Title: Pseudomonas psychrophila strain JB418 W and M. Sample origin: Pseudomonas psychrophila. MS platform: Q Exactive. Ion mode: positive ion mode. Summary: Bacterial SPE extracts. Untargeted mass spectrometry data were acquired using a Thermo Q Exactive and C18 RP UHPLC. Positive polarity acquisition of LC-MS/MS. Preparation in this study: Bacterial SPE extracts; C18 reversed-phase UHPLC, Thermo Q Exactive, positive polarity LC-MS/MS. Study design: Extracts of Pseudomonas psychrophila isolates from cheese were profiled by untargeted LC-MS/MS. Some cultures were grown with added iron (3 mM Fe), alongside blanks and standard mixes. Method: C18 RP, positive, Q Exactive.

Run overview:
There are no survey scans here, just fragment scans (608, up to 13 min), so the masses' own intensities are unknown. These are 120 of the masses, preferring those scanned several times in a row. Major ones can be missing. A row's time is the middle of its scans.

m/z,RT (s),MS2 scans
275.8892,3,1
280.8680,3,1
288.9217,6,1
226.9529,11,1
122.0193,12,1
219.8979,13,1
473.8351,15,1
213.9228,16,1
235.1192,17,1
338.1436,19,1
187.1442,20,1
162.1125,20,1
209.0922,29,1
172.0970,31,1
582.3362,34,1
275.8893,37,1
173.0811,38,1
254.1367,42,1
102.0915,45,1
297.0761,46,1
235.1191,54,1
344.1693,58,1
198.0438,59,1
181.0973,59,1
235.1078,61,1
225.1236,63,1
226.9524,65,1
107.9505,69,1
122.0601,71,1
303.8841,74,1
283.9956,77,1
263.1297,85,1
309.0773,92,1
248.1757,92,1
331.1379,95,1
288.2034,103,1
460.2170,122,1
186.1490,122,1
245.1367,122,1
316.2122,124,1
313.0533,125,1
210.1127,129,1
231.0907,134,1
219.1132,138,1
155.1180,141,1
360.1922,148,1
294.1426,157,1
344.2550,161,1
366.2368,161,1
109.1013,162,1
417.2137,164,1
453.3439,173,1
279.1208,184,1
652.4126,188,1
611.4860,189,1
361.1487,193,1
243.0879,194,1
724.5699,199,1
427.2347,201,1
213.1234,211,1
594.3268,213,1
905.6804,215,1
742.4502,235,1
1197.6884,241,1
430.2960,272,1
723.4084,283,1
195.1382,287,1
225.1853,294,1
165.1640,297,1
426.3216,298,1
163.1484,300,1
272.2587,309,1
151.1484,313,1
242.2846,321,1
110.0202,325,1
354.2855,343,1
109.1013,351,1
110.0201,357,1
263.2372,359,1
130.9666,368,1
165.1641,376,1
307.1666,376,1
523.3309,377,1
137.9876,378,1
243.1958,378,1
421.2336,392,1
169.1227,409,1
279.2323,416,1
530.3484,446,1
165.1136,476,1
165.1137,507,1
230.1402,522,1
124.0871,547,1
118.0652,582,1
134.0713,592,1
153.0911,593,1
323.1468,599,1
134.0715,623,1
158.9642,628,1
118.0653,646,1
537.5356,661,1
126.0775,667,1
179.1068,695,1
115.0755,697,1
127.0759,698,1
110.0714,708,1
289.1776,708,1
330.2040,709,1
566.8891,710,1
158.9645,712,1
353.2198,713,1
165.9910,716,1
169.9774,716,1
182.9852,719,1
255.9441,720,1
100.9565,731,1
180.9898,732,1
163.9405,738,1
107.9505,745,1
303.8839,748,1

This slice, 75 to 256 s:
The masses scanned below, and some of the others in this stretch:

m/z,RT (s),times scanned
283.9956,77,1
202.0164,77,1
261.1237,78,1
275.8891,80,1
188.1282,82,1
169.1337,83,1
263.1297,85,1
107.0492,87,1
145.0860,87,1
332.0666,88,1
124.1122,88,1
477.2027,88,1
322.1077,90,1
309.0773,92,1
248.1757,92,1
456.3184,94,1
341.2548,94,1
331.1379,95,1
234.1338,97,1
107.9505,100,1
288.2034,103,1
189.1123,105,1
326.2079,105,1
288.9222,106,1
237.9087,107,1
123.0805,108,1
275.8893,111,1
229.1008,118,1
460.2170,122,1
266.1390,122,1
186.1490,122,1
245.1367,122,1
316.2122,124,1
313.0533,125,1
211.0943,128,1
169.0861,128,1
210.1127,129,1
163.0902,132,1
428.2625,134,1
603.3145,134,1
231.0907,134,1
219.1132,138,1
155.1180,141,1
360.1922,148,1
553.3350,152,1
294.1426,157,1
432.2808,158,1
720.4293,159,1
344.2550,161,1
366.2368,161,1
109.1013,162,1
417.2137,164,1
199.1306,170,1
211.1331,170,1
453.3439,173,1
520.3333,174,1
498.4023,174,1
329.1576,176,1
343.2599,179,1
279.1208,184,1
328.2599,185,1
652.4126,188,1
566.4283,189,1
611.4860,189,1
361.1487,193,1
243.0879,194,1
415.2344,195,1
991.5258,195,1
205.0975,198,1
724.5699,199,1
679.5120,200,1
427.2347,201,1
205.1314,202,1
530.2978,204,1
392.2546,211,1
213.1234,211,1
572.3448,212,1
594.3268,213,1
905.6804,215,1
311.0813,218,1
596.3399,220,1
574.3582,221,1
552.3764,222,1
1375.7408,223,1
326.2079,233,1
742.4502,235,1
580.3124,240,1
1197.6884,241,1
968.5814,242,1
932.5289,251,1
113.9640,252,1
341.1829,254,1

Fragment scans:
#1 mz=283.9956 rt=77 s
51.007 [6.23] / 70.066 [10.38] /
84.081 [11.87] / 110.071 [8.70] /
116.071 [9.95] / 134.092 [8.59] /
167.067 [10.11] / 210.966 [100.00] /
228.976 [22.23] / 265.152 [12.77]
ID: Fragments with one fitting formula: 70.066 C4H8N+. No confident formula. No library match.

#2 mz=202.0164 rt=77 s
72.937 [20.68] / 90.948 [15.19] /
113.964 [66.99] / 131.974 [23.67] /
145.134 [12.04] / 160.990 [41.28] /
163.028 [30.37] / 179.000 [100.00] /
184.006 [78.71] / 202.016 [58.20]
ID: Likely iron adduct ion: FeC6H12NO3+. Estimated probability 0.88.

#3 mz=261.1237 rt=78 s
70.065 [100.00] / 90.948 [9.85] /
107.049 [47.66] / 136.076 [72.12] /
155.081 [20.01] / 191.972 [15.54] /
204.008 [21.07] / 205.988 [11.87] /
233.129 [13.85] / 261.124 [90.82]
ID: [M+H]+ of C14H16N2O3. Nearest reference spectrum cyclo(tyrosyl-prolyl), C(c1ccc(O)cc1)C1N=C(O)C2CCCN2C1=O; the fit is partial, so an isomer is as likely.
Peak formulas, by exact mass: 70.065 C4H8N+ | 107.049 C7H7O+ | 136.076 C8H10NO+ | 155.081 C7H11N2O2+ | 233.129 C13H17N2O2+ (CO lost) | 261.124 C14H17N2O3+ (precursor)

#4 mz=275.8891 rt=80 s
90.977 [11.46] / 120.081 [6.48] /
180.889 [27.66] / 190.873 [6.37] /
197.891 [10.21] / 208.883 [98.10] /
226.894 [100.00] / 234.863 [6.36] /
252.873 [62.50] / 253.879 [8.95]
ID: Reads as inorganic or metal-containing ion. Estimated probability 0.80.

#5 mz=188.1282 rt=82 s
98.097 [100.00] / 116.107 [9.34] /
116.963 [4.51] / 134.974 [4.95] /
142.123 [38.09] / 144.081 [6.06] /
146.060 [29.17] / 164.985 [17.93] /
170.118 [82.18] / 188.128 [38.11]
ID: The ion is C9H18NO3+. A better scan would help confirm this. Estimated probability 0.98.
Peak formulas, by exact mass: 98.097 C6H12N+ (C3H6O3 lost) | 116.107 C6H14NO+ (C3H4O2 lost) | 142.123 C8H16NO+ (CH2O2 lost) | 170.118 C9H16NO2+ (H2O lost) | 188.128 C9H18NO3+ (precursor)

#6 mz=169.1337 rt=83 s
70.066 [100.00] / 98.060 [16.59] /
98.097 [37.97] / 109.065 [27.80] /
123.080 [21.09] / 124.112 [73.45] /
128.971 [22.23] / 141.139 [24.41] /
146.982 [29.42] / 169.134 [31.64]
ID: The ion is C9H17N2O+. Estimated probability 0.99.
Peak formulas, by exact mass: 70.066 C4H8N+ (C5H9NO lost) | 98.060 C5H8NO+ (C4H9N lost) | 98.097 C6H12N+ (C3H5NO lost) | 109.065 C7H9O+ (C2H8N2 lost) | 123.080 C8H11O+ (CH6N2 lost) | 124.112 C8H14N+ (CH3NO lost) | 141.139 C8H17N2+ (CO lost) | 169.134 C9H17N2O+ (precursor)

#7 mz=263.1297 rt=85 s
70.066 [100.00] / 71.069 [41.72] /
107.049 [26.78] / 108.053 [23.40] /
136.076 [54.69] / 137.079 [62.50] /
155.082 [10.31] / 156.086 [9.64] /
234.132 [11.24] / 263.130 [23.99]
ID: Fragments with one fitting formula: 107.049 C7H7O+, 70.066 C4H8N+. Commonly read as 70.066 (proline immonium), though other structures fit. No confident formula. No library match.

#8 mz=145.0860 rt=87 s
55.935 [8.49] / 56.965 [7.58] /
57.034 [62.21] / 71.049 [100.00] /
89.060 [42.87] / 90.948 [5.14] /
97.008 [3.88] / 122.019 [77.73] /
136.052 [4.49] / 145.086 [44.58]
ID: The ion is C7H13O3+. Estimated probability 0.94.
Peak formulas, by exact mass: 57.034 C3H5O+ (C4H8O2 lost) | 71.049 C4H7O+ (C3H6O2 lost) | 89.060 C4H9O2+ (C3H4O lost) | 145.086 C7H13O3+ (precursor)
Candidates for C7H14O4 [M+H-H2O]+, with the chance of each: 46% 1-butyrylglycerol, CCCC(=O)OCC(O)CO | 4% 3,3-dihydroxypropyl butanoate, CCCC(=O)OCCC(O)O | 3% 2,3-dihydroxypropyl 2-methylpropanoate, CC(C)C(=O)OCC(O)CO | 47% something else

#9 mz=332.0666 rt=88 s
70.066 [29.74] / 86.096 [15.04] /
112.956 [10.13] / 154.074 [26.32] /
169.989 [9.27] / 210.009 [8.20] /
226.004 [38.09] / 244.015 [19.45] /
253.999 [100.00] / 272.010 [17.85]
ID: Fragments with one fitting formula: 86.096 C5H12N+, 70.066 C4H8N+. Commonly read as 86.096 (leucine or isoleucine immonium), 70.066 (proline immonium), though other structures fit. No confident formula. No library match.

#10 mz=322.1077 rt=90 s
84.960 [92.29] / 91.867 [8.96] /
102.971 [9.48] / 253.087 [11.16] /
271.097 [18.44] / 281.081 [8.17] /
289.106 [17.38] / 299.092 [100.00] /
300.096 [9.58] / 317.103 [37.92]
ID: Likely calcium adduct ion: CaC13H20N3O4+. Estimated probability 0.53.

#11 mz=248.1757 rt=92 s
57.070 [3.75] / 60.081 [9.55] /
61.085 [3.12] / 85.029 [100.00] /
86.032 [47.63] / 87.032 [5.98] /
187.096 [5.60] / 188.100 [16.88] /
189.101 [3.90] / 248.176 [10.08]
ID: Fragments with one fitting formula: 60.081 C3H10N+. No confident formula. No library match.

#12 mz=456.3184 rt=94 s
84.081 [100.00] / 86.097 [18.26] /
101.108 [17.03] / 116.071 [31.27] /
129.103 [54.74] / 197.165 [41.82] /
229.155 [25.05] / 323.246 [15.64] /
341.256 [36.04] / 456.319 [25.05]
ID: C22H42N5O5+; most likely C22H41N5O5 as [M+H]+. No structure assigned. Estimated probability 0.97.
Peak formulas, by exact mass: 84.081 C5H10N+ | 86.097 C5H12N+ | 101.108 C5H13N2+ | 116.071 C5H10NO2+ | 129.103 C6H13N2O+ | 197.165 C11H21N2O+ | 229.155 C11H21N2O3+ | 323.246 C19H33NO3+• | 341.256 C17H33N4O3+ | 456.319 C22H42N5O5+ (precursor)
Candidates for C22H41N5O5 [M+H]+, with the chance of each: 9% CC(C)CC(NC(=O)C(NC(=O)C(N)CCCCN)C(C)C)C(=O)N1CCCC1C(=O)O (in silico) | 3% CCC(C)C(NC(=O)C(NC(=O)C(N)CCCCN)C(C)C)C(=O)N1CCCC1C(=O)O (in silico) | 88% something else

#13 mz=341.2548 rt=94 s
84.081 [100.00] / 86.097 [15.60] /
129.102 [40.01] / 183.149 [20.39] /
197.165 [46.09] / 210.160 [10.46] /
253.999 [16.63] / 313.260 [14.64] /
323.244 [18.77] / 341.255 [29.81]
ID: The ion is C17H33N4O3+. Estimated probability 0.99.
Peak formulas, by exact mass: 84.081 C5H10N+ | 86.097 C5H12N+ | 129.102 C6H13N2O+ | 183.149 C10H19N2O+ | 197.165 C11H21N2O+ | 210.160 C11H20N3O+ | 313.260 C16H33N4O2+ (CO lost) | 323.244 C17H31N4O2+ (H2O lost) | 341.255 C17H33N4O3+ (precursor)

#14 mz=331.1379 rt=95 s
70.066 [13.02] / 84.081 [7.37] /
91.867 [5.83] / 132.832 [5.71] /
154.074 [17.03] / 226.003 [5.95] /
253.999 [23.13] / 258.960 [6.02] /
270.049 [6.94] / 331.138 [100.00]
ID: Best ion formula, uncertain: C14H20N4NaO4+. This ion alone may not settle the call.

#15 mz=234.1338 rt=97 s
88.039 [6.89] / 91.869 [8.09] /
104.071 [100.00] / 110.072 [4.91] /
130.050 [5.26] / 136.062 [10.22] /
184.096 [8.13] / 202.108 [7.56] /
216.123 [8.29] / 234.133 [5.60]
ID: [M+H]+ of C10H19NO5; best candidate, uncertain: Methyl pantothenate, COC(=O)CCNC(=O)C(O)C(C)(C)CO. Estimated probability 0.60. Likely class: Carboxylic acids and derivatives.
Peak formulas, by exact mass: 88.039 C3H6NO2+ | 104.071 C4H10NO2+ | 130.050 C5H8NO3+ | 184.096 C9H14NO3+ | 202.108 C9H16NO4+ (CH4O lost) | 216.123 C10H18NO4+ (H2O lost) | 234.133 C10H20NO5+ (precursor)
Candidates for C10H19NO5 [M+H]+, with the chance of each: 60% Methyl pantothenate, COC(=O)CCNC(=O)C(O)C(C)(C)CO | 40% something else

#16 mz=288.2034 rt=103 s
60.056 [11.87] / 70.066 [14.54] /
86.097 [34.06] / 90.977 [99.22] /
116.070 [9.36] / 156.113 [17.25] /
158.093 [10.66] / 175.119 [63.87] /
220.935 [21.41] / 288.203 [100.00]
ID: The ion is C12H26N5O3+. Estimated probability 1.00.
Peak formulas, by exact mass: 70.066 C4H8N+ | 86.097 C5H12N+ | 116.070 C5H10NO2+ | 156.113 C7H14N3O+ | 158.093 C6H12N3O2+ | 175.119 C6H15N4O2+ | 288.203 C12H26N5O3+ (precursor)

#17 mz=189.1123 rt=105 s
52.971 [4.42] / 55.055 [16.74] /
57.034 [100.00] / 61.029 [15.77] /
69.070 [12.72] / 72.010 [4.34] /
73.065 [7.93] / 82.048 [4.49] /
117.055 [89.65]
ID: C9H17O4+; most likely C9H16O4 as [M+H]+. No structure assigned. Estimated probability 0.85.
Peak formulas, by exact mass: 55.055 C4H7+ | 57.034 C3H5O+ | 61.029 C2H5O2+ | 69.070 C5H9+ | 73.065 C4H9O+ | 117.055 C5H9O3+ (C4H8O lost)
Candidates for C9H16O4 [M+H]+, with the chance of each: 15% (2-ethyl-2-methyl-1,3-dioxolan-4-yl)methyl acetate, CCC1(C)OCC(COC(C)=O)O1 | 3% (5,6-dimethyl-1,4-dioxan-2-yl)methyl acetate, CC(=O)OCC1COC(C)C(C)O1 | 82% something else

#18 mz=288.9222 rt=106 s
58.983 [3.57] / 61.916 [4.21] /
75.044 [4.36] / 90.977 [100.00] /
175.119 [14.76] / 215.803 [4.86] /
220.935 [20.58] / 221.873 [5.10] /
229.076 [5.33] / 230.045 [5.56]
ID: Reads as inorganic or metal-containing ion. Estimated probability 0.65.

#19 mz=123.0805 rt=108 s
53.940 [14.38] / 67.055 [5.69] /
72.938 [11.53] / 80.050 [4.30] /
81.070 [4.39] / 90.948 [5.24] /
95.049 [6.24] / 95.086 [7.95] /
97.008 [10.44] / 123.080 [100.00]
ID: Best ion formula, uncertain: C8H11O+.

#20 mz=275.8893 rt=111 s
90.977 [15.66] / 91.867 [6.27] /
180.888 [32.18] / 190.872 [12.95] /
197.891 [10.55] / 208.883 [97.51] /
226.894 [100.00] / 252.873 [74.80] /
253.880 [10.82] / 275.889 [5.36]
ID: Reads as inorganic or metal-containing ion. Estimated probability 0.80.

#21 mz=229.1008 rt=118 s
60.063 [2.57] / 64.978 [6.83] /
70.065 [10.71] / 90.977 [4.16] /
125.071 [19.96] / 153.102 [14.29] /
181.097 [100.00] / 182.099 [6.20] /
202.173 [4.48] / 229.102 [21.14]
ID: [M+H]+ of C10H16N2O2S; a weak lead is cyclo(methionylpropyl), CSCCC1NC(=O)C2CCCN2C1=O or something close to it. Estimated probability 0.59.
Peak formulas, by exact mass: 70.065 C4H8N+ | 125.071 C6H9N2O+ | 153.102 C8H13N2O+ (C2H4OS lost) | 181.097 C9H13N2O2+ (CH4S lost) | 229.102 C10H17N2O2S+ (precursor)

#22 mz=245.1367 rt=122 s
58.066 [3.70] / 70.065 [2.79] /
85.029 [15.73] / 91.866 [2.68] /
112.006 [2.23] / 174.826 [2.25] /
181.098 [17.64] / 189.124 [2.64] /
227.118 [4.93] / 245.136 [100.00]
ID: Fragments with one fitting formula: 85.029 C4H5O2+, 70.065 C4H8N+, 58.066 C3H8N+. Commonly read as 70.065 (proline immonium), though other structures fit. No confident formula. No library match.

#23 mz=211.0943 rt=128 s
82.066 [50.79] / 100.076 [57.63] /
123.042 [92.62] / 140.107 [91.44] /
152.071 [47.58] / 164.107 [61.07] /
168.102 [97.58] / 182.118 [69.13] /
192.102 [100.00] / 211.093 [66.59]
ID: Fragments with one fitting formula: 152.071 C8H10NO2+, 100.076 C5H10NO+, 82.066 C5H8N+. No confident formula. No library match.

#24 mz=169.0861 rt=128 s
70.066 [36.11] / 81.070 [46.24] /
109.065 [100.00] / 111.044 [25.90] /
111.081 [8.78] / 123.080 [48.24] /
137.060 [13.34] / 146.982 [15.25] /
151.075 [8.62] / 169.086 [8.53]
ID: Mass differences fit CH4O to 137.060, CH2O2 to 123.080, C2H4O2 to 109.065. Fragments with one fitting formula: 137.060 C8H9O2+, 123.080 C8H11O+, 111.081 C7H11O+, 111.044 C6H7O2+, 109.065 C7H9O+, 81.070 C6H9+. No confident formula. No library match.

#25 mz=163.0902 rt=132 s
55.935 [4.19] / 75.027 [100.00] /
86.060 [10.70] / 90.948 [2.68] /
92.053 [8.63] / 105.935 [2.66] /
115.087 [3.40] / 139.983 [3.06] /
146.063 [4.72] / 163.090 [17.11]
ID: [M+H]+ of C6H14N2OS; best candidate, uncertain: 3-amino-N-(2-methylsulfanylethyl)propanamide, CSCCNC(=O)CCN. Estimated probability 0.64.
Peak formulas, by exact mass: 75.027 C3H7S+ (C3H8N2O lost) | 86.060 C4H8NO+ (C2H7NS lost) | 92.053 C3H10NS+ (C3H5NO lost) | 146.063 C6H12NOS+ (NH3 lost) | 163.090 C6H15N2OS+ (precursor)
Candidates for C6H14N2OS [M+H]+, with the chance of each: 64% 3-amino-N-(2-methylsulfanylethyl)propanamide, CSCCNC(=O)CCN | 36% something else

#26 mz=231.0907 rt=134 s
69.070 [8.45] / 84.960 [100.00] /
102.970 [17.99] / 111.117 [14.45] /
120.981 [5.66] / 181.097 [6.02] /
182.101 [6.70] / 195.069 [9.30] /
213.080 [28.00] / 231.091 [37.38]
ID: Likely calcium adduct ion: CaC9H19O4+. Estimated probability 0.54.

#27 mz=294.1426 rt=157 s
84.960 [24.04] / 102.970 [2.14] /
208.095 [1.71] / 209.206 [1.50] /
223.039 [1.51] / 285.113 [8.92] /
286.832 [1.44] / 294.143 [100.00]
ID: Best ion formula, uncertain: C12H21N3NaO4+. A better scan would help confirm this.

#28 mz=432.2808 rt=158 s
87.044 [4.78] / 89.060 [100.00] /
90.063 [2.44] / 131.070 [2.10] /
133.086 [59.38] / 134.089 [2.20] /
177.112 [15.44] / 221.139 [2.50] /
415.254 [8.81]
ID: [M+NH4]+ of C18H38O10, probably Nonaethylene glycol, OCCOCCOCCOCCOCCOCCOCCOCCOCCO. Estimated probability 0.88. Likely class: Organooxygen compounds.
Peak formulas, by exact mass: 87.044 C4H7O2+ | 89.060 C4H9O2+ (*CCOCCO) | 133.086 C6H13O3+ (*CCOCCOCCO) | 177.112 C8H17O4+ (*CCOCCOCCOCCO) | 415.254 C18H39O10+ (NH3 lost)
Candidates for C18H38O10 [M+NH4]+, with the chance of each: 88% Nonaethylene glycol, OCCOCCOCCOCCOCCOCCOCCOCCOCCO | 12% something else

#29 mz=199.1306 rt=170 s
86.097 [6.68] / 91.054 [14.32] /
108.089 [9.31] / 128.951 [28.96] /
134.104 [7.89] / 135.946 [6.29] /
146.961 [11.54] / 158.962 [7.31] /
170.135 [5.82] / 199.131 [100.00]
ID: No confident formula. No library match.

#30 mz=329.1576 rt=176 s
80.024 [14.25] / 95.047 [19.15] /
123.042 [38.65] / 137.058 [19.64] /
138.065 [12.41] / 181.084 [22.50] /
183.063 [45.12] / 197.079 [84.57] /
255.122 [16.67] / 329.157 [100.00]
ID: C14H26NaO7+; most likely C14H26O7 as [M+Na]+. No structure assigned. Estimated probability 0.79.
Peak formulas, by exact mass: 95.047 C4H8NaO+ | 123.042 C5H8NaO2+ | 137.058 C6H10NaO2+ | 181.084 C8H14NaO3+ | 183.063 C7H12NaO4+ | 197.079 C8H14NaO4+ | 329.157 C14H26NaO7+ (precursor)

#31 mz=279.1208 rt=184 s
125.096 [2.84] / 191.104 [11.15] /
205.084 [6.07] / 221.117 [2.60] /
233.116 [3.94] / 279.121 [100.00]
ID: Best ion formula, uncertain: C13H20NaO5+. This ion alone may not settle the call. Estimated probability 0.82.
Peak formulas, by exact mass: 125.096 C8H13O+ | 191.104 C10H16NaO2+ (C3H4O3 lost) | 205.084 C10H14NaO3+ (C3H6O2 lost) | 221.117 C13H17O3+ | 233.116 C12H18NaO3+ (CH2O2 lost) | 279.121 C13H20NaO5+ (precursor)

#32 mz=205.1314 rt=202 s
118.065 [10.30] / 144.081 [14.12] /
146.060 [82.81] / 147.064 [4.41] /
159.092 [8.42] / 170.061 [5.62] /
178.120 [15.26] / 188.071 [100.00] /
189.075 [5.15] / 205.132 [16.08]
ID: Best ion formula, uncertain: C10H18N2NaO+. A better scan would help confirm this. Some main peaks are unassigned, so the spectrum may be mixed.

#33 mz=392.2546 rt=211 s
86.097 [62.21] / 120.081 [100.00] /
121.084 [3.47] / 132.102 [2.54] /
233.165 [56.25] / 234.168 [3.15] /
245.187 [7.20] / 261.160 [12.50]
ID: [M+H]+ of C21H33N3O4; a weak lead is Phe-Leu-Leu, CC(C)CC(NC(=O)C(CC(C)C)NC(=O)C(N)Cc1ccccc1)C(=O)O or something close to it. Estimated probability 0.53.
Peak formulas, by exact mass: 86.097 C5H12N+ | 120.081 C8H10N+ | 233.165 C14H21N2O+ | 245.187 C12H25N2O3+ | 261.160 C15H21N2O2+
Candidates for C21H33N3O4 [M+H]+, with the chance of each: 34% Phe-Leu-Leu, CC(C)CC(NC(=O)C(CC(C)C)NC(=O)C(N)Cc1ccccc1)C(=O)O | 14% Phe-Leu-Ile, CCC(C)C(NC(=O)C(CC(C)C)NC(=O)C(N)Cc1ccccc1)C(=O)O | 8% Phe-Ile-Leu, CCC(C)C(NC(=O)C(N)Cc1ccccc1)C(=O)NC(CC(C)C)C(=O)O | 5% Phe-Ile-Ile, CCC(C)C(NC(=O)C(NC(=O)C(N)Cc1ccccc1)C(C)CC)C(=O)O | 39% something else

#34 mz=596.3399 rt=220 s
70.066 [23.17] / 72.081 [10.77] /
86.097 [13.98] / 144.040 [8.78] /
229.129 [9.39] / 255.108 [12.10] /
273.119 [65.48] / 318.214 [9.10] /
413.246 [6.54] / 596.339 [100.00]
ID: Fragments with one fitting formula: 86.097 C5H12N+, 72.081 C4H10N+, 70.066 C4H8N+. Commonly read as 86.097 (leucine or isoleucine immonium), 70.066 (proline immonium), though other structures fit. No confident formula. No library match.

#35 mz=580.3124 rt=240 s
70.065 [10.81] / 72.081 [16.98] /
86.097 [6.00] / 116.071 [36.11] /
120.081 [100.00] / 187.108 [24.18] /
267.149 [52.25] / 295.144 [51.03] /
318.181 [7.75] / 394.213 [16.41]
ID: [M+H]+ of C31H41N5O6; probably CC(NC(=O)C(NC(=O)C(Cc1ccccc1)NC(=O)C(N)Cc1ccccc1)C(C)C)C(=O)N1CCCC1C(=O)O or a near isomer. Estimated probability 0.75. Likely class: Polypeptides.
Peak formulas, by exact mass: 70.065 C4H8N+ | 72.081 C4H10N+ | 86.097 C5H12N+ | 116.071 C5H10NO2+ | 120.081 C8H10N+ | 187.108 C8H15N2O3+ | 267.149 C17H19N2O+ | 295.144 C18H19N2O2+ | 318.181 C17H24N3O3+ | 394.213 C23H28N3O3+

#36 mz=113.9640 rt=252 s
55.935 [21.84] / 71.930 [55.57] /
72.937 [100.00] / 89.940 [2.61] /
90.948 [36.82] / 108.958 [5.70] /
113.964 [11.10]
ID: Reads as inorganic or metal-containing ion. Estimated probability 0.80.

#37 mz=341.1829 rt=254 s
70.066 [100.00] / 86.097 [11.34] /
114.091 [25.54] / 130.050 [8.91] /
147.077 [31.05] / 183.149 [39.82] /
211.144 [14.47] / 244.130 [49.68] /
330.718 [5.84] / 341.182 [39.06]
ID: [M+H]+ of C15H24N4O5; probably Pro-Pro-Gln, NC(=O)CCC(NC(=O)C1CCCN1C(=O)C1CCCN1)C(=O)O or a near isomer. Estimated probability 0.71.
Peak formulas, by exact mass: 70.066 C4H8N+ | 86.097 C5H12N+ | 114.091 C6H12NO+ | 130.050 C5H8NO3+ | 147.077 C5H11N2O3+ | 183.149 C10H19N2O+ | 211.144 C11H19N2O2+ | 244.130 C10H18N3O4+ (C5H7NO lost) | 341.182 C15H25N4O5+ (precursor)

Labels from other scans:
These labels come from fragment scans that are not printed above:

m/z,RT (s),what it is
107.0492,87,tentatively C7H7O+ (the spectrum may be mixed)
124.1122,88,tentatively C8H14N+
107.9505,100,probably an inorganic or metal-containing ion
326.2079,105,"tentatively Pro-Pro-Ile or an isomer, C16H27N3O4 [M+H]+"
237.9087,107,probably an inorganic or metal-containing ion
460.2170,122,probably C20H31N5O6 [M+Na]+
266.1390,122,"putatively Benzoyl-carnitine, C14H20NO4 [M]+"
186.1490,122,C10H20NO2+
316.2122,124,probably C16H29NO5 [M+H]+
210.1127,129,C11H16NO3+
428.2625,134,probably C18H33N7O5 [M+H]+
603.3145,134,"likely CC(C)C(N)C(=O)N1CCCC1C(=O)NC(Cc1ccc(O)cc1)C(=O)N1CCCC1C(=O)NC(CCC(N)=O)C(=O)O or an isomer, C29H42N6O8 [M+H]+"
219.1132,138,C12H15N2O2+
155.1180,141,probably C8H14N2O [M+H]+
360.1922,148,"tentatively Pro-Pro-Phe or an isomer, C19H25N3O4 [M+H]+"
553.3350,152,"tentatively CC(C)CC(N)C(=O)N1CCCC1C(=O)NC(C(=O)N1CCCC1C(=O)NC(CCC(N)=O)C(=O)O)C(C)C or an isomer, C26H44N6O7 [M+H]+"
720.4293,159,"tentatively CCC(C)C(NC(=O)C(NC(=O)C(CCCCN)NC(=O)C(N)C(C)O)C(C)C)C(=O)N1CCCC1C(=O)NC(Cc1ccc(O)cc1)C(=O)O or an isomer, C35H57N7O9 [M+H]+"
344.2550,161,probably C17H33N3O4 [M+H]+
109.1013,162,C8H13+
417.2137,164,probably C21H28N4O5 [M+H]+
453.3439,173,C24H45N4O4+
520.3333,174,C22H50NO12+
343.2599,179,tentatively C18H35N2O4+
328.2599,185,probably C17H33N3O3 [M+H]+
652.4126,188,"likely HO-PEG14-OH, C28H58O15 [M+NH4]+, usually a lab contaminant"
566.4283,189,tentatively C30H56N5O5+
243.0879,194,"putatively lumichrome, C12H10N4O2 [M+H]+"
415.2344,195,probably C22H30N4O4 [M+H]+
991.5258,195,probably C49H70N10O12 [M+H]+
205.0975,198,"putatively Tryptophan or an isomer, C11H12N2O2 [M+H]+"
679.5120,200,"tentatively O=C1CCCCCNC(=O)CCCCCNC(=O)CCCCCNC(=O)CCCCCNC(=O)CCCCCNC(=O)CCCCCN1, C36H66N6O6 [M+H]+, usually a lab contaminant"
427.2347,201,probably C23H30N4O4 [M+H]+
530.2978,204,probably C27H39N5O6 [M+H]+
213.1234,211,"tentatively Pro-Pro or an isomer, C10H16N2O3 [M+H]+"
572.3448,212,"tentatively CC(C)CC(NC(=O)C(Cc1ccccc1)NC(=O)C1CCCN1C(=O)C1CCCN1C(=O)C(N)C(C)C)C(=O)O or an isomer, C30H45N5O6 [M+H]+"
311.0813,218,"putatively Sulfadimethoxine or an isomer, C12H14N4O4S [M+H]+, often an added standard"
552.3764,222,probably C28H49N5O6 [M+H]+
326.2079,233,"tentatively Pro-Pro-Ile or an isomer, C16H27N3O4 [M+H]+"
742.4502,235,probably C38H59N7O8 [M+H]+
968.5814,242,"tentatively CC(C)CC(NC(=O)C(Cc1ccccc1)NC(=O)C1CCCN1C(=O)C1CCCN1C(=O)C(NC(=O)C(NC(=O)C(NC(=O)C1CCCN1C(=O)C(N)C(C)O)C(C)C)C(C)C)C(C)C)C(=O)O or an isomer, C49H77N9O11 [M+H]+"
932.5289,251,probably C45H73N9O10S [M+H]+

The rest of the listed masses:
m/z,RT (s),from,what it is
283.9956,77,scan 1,no label
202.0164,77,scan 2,probably an iron adduct ion
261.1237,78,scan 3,"tentatively cyclo(tyrosyl-prolyl) or an isomer, C14H16N2O3 [M+H]+"
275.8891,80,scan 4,probably an inorganic or metal-containing ion
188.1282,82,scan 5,probably C9H18NO3+
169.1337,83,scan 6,C9H17N2O+
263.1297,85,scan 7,no label
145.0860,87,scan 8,C7H13O3+
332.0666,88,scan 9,no label
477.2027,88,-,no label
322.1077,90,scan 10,probably a calcium adduct ion
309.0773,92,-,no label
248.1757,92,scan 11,no label
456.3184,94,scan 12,probably C22H41N5O5 [M+H]+
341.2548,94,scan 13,C17H33N4O3+
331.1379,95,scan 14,tentatively C14H20N4NaO4+
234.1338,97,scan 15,"tentatively Methyl pantothenate, C10H19NO5 [M+H]+"
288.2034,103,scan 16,C12H26N5O3+
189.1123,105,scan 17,probably C9H16O4 [M+H]+
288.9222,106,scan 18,probably an inorganic or metal-containing ion
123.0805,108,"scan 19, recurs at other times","tentatively C8H11O+ (perhaps background, or a peak's tail)"
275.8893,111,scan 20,probably an inorganic or metal-containing ion
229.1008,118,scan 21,"tentatively cyclo(methionylpropyl) or an isomer, C10H16N2O2S [M+H]+"
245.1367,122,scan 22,no label
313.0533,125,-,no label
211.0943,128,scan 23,no label
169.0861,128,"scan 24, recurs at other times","no label (perhaps background, or a peak's tail)"
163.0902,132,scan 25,"tentatively 3-amino-N-(2-methylsulfanylethyl)propanamide, C6H14N2OS [M+H]+"
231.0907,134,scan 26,probably a calcium adduct ion
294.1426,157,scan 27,tentatively C12H21N3NaO4+
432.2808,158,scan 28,"likely Nonaethylene glycol, C18H38O10 [M+NH4]+, usually a lab contaminant"
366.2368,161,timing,probably [M+Na]+ of the molecule that gives 344.2550 (C17H33N3O4)
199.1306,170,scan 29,no label
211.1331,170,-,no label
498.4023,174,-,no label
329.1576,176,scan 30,probably C14H26O7 [M+Na]+
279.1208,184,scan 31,tentatively C13H20NaO5+
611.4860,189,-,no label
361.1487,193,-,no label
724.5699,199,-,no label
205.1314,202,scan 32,tentatively C10H18N2NaO+ (the spectrum may be mixed)
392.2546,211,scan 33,"tentatively Phe-Leu-Leu or an isomer, C21H33N3O4 [M+H]+"
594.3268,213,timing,probably [M+Na]+ of the molecule that gives 572.3448 (C30H45N5O6)
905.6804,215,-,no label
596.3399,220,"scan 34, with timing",probably [M+2Na-H]+ of the molecule that gives 552.3764 (C28H49N5O6)
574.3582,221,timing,probably [M+Na]+ of the molecule that gives 552.3764 (C28H49N5O6)
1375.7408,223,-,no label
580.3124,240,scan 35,"likely CC(NC(=O)C(NC(=O)C(Cc1ccccc1)NC(=O)C(N)Cc1ccccc1)C(C)C)C(=O)N1CCCC1C(=O)O or an isomer, C31H41N5O6 [M+H]+"
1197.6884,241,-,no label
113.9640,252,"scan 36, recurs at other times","probably an inorganic or metal-containing ion (perhaps background, or a peak's tail)"
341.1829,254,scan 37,"likely Pro-Pro-Gln or an isomer, C15H24N4O5 [M+H]+"

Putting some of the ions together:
- At 161 s, 2 masses probably come from one molecule, C17H33N3O4: 344.2550 [M+H]+ and 366.2368 [M+Na]+.
- At 212 s, 2 masses probably come from one molecule, tentatively CC(C)CC(NC(=O)C(Cc1ccccc1)NC(=O)C1CCCN1C(=O)C1CCCN1C(=O)C(N)C(C)C)C(=O)O or an isomer (C30H45N5O6): 572.3448 [M+H]+ and 594.3268 [M+Na]+.
- At 222 s, 3 masses probably come from one molecule, C28H49N5O6: 552.3764 [M+H]+, 574.3582 [M+Na]+ and 596.3399 [M+2Na-H]+.